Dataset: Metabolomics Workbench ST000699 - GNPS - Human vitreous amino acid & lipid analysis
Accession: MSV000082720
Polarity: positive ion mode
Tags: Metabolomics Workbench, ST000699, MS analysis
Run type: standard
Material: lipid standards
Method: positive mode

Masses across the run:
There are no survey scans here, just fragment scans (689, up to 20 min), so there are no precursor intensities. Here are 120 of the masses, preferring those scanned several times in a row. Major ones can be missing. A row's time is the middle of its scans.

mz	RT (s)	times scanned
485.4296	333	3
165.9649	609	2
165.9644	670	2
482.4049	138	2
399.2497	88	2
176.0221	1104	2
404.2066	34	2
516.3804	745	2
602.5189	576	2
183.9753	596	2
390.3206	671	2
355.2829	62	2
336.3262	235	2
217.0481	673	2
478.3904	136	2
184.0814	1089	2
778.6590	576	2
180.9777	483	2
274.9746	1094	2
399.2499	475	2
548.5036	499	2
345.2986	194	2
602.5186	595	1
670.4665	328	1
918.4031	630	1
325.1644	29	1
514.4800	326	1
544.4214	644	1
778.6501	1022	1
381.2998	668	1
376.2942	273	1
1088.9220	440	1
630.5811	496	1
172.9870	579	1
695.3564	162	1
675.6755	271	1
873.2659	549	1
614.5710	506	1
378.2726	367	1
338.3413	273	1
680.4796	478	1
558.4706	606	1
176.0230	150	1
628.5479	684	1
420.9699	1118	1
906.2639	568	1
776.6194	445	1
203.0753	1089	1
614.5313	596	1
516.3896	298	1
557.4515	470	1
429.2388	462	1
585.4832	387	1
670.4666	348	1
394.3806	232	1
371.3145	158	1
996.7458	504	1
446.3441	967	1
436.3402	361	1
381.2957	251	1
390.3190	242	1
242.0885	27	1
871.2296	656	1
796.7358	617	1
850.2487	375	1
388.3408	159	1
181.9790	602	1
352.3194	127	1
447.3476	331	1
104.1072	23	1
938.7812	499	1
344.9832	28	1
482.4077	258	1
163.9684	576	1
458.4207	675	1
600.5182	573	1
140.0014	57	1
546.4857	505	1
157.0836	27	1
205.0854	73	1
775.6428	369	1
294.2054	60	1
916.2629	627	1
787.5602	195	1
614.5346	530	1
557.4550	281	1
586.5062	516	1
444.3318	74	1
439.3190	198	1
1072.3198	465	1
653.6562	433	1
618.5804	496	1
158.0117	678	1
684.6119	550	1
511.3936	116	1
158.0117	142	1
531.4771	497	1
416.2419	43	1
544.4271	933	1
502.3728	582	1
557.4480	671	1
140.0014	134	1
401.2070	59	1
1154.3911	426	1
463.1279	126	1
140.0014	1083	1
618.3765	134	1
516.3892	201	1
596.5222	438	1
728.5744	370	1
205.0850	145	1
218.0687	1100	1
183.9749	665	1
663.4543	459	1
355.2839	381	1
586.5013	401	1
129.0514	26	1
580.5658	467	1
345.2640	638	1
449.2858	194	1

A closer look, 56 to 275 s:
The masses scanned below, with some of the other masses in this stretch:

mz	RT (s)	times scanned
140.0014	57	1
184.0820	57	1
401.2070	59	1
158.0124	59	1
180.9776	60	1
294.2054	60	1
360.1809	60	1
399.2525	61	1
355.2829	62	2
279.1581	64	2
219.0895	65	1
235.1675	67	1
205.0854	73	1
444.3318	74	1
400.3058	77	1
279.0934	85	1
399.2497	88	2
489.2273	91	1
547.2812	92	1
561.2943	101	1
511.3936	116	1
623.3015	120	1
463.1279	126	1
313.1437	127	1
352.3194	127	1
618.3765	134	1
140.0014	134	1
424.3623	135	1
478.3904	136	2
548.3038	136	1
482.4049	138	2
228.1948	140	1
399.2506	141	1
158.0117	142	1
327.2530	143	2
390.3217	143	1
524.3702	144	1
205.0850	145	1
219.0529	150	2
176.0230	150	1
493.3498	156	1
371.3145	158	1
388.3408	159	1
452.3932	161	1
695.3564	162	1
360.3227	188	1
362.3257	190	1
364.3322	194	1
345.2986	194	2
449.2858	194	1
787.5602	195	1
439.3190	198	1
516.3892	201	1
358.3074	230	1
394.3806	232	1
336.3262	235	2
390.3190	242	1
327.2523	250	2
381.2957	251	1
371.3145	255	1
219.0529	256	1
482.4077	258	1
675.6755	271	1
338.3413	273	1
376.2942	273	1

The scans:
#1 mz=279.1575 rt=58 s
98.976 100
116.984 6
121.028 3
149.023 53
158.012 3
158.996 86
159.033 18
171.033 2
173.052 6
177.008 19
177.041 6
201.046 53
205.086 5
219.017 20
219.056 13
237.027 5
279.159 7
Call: Reads as calcium adduct ion (CaC10H27N2O4+). Estimated probability 0.73.

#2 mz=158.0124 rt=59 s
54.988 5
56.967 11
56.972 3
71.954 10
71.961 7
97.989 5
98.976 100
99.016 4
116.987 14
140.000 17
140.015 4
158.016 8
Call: Reads as inorganic or metal-containing ion. Estimated probability 0.80.

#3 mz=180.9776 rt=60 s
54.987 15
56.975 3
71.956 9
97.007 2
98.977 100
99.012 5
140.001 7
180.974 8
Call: Reads as inorganic or metal-containing ion. Estimated probability 0.80.

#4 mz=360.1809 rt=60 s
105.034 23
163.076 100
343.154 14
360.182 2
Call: [M+NH4]+ of C20H22O5; a weak lead is Di(propylene glycol) dibenzoate, CC(COCC(C)OC(=O)c1ccccc1)OC(=O)c1ccccc1 or something close to it. Estimated probability 0.58.
Fragment ions:
- 360.182 C20H26NO5+ (precursor)
- 343.154 C20H23O5+ loss of NH3
- 163.076 C10H11O2+ loss of C10H15NO3
- 105.034 C7H5O+
Structure candidates for C20H22O5 [M+NH4]+, most likely first:
- Di(propylene glycol) dibenzoate, CC(COCC(C)OC(=O)c1ccccc1)OC(=O)c1ccccc1 40%
- 3-(3-benzoyloxypropoxy)propyl benzoate, O=C(OCCCOCCCOC(=O)c1ccccc1)c1ccccc1 8%
- 2-(2-benzoyloxypropoxy)propyl benzoate, CC(COC(=O)c1ccccc1)OCC(C)OC(=O)c1ccccc1 4%
- 2-(1-benzoyloxypropan-2-yloxy)propyl benzoate, CC(COC(=O)c1ccccc1)OC(C)COC(=O)c1ccccc1 3%
- other 45%

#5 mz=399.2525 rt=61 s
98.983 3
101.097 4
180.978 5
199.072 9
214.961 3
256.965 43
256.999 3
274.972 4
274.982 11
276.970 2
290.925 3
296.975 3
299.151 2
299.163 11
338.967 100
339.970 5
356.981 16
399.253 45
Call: Best ion formula, uncertain: C18H40O7P+. Much of the strong signal is not assigned to this ion.

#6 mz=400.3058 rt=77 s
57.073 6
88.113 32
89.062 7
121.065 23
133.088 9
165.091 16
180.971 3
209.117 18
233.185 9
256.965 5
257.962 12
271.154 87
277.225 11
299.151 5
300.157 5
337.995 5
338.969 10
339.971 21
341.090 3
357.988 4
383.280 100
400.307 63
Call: Composition C22H42NO5+; not identified further. Estimated probability 0.99. Likely class: Benzene and substituted derivatives.
Fragment ions:
- 400.307 C22H42NO5+ (precursor)
- 383.280 C22H39O5+ loss of NH3
- 271.154 C14H23O5+ loss of C8H19N
- 209.117 C12H17O3+
- 165.091 C10H13O2+
- 121.065 C8H9O+

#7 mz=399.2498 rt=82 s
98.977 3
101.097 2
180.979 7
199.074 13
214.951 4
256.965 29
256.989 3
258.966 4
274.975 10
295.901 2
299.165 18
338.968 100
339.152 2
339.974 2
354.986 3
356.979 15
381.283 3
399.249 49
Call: Best ion formula, uncertain: C18H40O7P+. Much of the strong signal is not assigned to this ion.

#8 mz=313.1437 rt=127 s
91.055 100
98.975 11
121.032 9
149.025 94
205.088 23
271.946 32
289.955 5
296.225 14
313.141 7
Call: [M+H]+ of C19H20O4; probably Benzyl butyl phthalate, CCCCOC(=O)c1ccccc1C(=O)OCc1ccccc1 or a near isomer. This scan alone may not settle the call. Estimated probability 0.71.
Fragment ions:
- 313.141 C19H21O4+ (precursor)
- 149.025 C8H5O3+ loss of C11H16O
- 91.055 C7H7+

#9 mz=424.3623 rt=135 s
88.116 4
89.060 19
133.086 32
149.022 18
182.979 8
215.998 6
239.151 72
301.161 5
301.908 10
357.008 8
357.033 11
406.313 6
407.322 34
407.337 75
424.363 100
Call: [M+NH4]+ of C22H46O6; a weak lead is Laureth-5, CCCCCCCCCCCCOCCOCCOCCOCCOCCO or something close to it. Estimated probability 0.61.
Fragment ions:
- 424.363 C22H50NO6+ (precursor)
- 407.337 C22H47O6+ loss of NH3
- 239.151 C10H23O6+ loss of C12H27N

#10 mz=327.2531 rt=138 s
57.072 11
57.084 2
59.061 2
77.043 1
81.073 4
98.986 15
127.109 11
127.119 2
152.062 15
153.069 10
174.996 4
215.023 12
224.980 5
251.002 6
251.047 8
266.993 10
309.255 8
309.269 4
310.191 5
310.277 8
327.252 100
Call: Best ion formula, uncertain: C19H35O4+. This spectrum alone may not be enough to confirm it.

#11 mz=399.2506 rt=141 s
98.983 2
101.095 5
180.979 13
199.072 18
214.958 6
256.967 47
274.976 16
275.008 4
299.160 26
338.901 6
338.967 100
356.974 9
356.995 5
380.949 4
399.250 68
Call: Best ion formula, uncertain: C18H40O7P+. Much of the strong signal is not assigned to this ion.

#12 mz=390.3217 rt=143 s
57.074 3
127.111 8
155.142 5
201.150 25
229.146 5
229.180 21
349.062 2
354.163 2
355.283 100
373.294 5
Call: Best ion formula, uncertain: C21H44NO5+.
Fragment ions:
- 373.294 C21H41O5+ loss of NH3
- 355.283 C21H39O4+ loss of H2O + NH3
- 229.180 C13H25O3+ loss of C8H19NO2
- 201.150 C11H21O3+ loss of C10H23NO2
- 155.142 C10H19O+
- 127.111 C8H15O+

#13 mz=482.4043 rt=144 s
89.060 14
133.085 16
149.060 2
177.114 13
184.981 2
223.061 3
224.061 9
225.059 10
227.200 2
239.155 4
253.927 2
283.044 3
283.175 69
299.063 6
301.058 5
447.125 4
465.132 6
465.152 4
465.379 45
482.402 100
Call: Neutral losses: NH3 to 465.379. Fragments with one fitting formula: 89.060 C4H9O2+.

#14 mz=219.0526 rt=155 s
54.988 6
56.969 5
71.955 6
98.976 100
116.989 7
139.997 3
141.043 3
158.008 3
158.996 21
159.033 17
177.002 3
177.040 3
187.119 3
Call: Reads as metal adduct ion. Estimated probability 0.60.

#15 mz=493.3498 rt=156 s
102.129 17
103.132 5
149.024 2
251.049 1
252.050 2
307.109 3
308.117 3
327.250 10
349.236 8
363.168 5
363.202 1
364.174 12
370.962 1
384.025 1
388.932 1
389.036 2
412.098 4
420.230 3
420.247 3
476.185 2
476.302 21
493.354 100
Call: Composition C27H50NaO6+; not identified further.

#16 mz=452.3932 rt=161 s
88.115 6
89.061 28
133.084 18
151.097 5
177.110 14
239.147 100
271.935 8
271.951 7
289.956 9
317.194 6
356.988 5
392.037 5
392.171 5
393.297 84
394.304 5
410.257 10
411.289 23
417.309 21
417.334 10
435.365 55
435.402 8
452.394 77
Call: Best ion formula, uncertain: C24H54NO6+. This scan alone may not settle the call.

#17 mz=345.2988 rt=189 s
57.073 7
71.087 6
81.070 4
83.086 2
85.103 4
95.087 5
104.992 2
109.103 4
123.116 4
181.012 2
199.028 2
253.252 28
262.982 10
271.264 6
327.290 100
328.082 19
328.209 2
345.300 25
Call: C20H41O4+; most likely C20H40O4 as [M+H]+. No structure assigned. This scan alone may not settle the call. Estimated probability 0.73.
Fragment ions:
- 345.300 C20H41O4+ (precursor)
- 327.290 C20H39O3+ loss of H2O
- 271.264 C17H35O2+ loss of C3H6O2
- 253.252 C17H33O+ loss of C3H8O3
- 95.087 C7H11+

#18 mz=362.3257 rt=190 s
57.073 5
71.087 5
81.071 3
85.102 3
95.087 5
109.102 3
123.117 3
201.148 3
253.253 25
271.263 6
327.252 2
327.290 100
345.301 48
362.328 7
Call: Appears at about the same time as scan 17, and the two masses fit one molecule, C20H40O4, as [M+H]+ there and [M+NH4]+ here. Probably MG 17:0, C20H40O4, as [M+NH4]+. Estimated probability 0.83.
Fragment ions:
- 362.328 C20H44NO4+ (precursor)
- 345.301 C20H41O4+ loss of NH3
- 327.290 C20H39O3+ loss of H2O + NH3
- 271.263 C17H35O2+ loss of C3H9NO2
- 253.253 C17H33O+
- 95.087 C7H11+

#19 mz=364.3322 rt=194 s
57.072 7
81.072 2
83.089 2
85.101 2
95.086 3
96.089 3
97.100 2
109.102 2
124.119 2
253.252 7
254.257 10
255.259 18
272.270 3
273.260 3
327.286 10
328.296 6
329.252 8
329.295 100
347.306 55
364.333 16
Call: Neutral losses: NH3 to 347.306, H2O + NH3 to 329.295. Tentative formulas, best first: C22H42N3O+ 0.97. Top candidate: [M+H]+ of C22H41N3O. Under C22H42N3O+: peaks explained: 347.306 C22H39N2O+, 329.295 C22H37N2+.

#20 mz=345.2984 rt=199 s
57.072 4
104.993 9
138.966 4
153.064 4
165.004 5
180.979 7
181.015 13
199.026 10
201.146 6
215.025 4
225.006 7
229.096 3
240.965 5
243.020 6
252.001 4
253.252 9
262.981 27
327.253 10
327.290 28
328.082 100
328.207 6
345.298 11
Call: Elutes with scan 18, and together they fit one molecule, C20H40O4, as [M+NH4]+ there and [M+H]+ here. So this ion is probably C20H41O4+.

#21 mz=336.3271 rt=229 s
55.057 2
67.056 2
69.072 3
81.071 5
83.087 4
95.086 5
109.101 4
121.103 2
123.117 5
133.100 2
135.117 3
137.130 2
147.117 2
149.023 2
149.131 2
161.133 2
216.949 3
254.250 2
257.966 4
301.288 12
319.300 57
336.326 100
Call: Best ion formula, uncertain: C22H42NO+. Estimated probability 0.88.
Fragment ions:
- 336.326 C22H42NO+ (precursor)
- 319.300 C22H39O+ loss of NH3
- 301.288 C22H37+ loss of H2O + NH3
- 161.133 C12H17+
- 135.117 C10H15+
- 123.117 C9H15+
- 109.101 C8H13+
- 95.086 C7H11+

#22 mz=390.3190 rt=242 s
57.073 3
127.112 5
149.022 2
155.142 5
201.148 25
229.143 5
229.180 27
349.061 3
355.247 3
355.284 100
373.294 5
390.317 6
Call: Best ion formula, uncertain: C21H44NO5+.
Fragment ions:
- 373.294 C21H41O5+ loss of NH3
- 355.284 C21H39O4+ loss of H2O + NH3
- 229.180 C13H25O3+ loss of C8H19NO2
- 201.148 C11H21O3+ loss of C10H23NO2
- 127.112 C8H15O+

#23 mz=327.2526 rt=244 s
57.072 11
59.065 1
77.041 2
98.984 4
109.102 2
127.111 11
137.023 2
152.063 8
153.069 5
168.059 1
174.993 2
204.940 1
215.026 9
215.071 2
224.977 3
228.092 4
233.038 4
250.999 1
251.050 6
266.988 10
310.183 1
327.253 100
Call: Best ion formula, uncertain: C19H35O4+. This spectrum alone may not be enough to confirm it.

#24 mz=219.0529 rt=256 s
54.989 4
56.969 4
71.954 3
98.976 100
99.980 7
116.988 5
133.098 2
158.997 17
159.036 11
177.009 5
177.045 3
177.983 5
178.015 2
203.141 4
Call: Reads as metal adduct ion. Estimated probability 0.60.

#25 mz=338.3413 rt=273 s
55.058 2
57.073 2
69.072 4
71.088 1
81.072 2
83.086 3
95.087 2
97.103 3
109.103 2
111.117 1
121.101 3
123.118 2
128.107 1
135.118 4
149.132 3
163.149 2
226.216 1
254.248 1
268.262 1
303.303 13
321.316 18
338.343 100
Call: Best ion formula, uncertain: C22H44NO+. Another ion of the same compound would help confirm this.

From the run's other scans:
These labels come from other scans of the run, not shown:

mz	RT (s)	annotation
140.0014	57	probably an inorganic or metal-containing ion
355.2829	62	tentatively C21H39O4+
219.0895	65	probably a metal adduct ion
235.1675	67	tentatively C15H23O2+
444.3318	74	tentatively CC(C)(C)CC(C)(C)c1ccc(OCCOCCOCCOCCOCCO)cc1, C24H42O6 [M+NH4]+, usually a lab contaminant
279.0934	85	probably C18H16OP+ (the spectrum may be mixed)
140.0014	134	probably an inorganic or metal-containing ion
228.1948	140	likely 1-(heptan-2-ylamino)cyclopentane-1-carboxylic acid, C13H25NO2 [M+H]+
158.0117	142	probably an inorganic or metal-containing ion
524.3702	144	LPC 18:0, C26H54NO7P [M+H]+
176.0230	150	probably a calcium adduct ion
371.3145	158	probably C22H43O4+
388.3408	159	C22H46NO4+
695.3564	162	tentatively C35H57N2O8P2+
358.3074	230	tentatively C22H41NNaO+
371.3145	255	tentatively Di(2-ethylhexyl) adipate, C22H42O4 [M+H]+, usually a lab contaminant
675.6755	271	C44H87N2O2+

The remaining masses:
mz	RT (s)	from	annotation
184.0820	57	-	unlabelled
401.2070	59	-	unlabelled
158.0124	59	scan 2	probably an inorganic or metal-containing ion
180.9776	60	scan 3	probably an inorganic or metal-containing ion
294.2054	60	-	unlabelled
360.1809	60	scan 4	tentatively Di(propylene glycol) dibenzoate or an isomer, C20H22O5 [M+NH4]+, usually a lab contaminant
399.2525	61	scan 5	tentatively C18H40O7P+ (the spectrum may be mixed)
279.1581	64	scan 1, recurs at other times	probably a calcium adduct ion (perhaps background, or a peak's tail)
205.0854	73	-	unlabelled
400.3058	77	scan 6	C22H42NO5+
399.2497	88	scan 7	tentatively C18H40O7P+ (the spectrum may be mixed)
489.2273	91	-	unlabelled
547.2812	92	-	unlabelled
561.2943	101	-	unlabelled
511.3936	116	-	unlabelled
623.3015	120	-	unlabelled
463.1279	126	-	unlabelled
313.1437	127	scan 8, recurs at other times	likely Benzyl butyl phthalate or an isomer, C19H20O4 [M+H]+, usually a lab contaminant (perhaps background, or a peak's tail)
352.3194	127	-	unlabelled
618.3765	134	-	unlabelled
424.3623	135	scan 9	tentatively Laureth-5 or an isomer, C22H46O6 [M+NH4]+, usually a lab contaminant
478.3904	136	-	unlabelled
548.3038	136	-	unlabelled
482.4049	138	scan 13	unlabelled
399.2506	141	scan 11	tentatively C18H40O7P+ (the spectrum may be mixed)
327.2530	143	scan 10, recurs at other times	tentatively C19H35O4+ (perhaps background, or a peak's tail)
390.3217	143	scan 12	tentatively C21H44NO5+
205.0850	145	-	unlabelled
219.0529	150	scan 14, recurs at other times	probably a metal adduct ion (perhaps background, or a peak's tail)
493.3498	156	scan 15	probably C27H50NaO6+
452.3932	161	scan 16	tentatively C24H54NO6+
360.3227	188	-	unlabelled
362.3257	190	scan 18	likely MG 17:0, C20H40O4 [M+NH4]+
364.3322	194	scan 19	unlabelled
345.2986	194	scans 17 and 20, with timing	probably [M+H]+ of the molecule that gives 362.3257 (likely MG 17:0)
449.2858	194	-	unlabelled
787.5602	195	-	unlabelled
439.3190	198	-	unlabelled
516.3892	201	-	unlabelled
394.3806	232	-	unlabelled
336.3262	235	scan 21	tentatively C22H42NO+
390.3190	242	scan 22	tentatively C21H44NO5+
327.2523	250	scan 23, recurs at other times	tentatively C19H35O4+ (perhaps background, or a peak's tail)
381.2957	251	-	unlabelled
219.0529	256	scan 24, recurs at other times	probably a metal adduct ion (perhaps background, or a peak's tail)
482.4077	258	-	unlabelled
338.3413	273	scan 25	tentatively C22H44NO+
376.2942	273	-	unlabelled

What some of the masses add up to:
- At 190 s, 2 masses probably come from one molecule, likely MG 17:0 (C20H40O4): 362.3257 [M+NH4]+ and 345.2986 [M+H]+.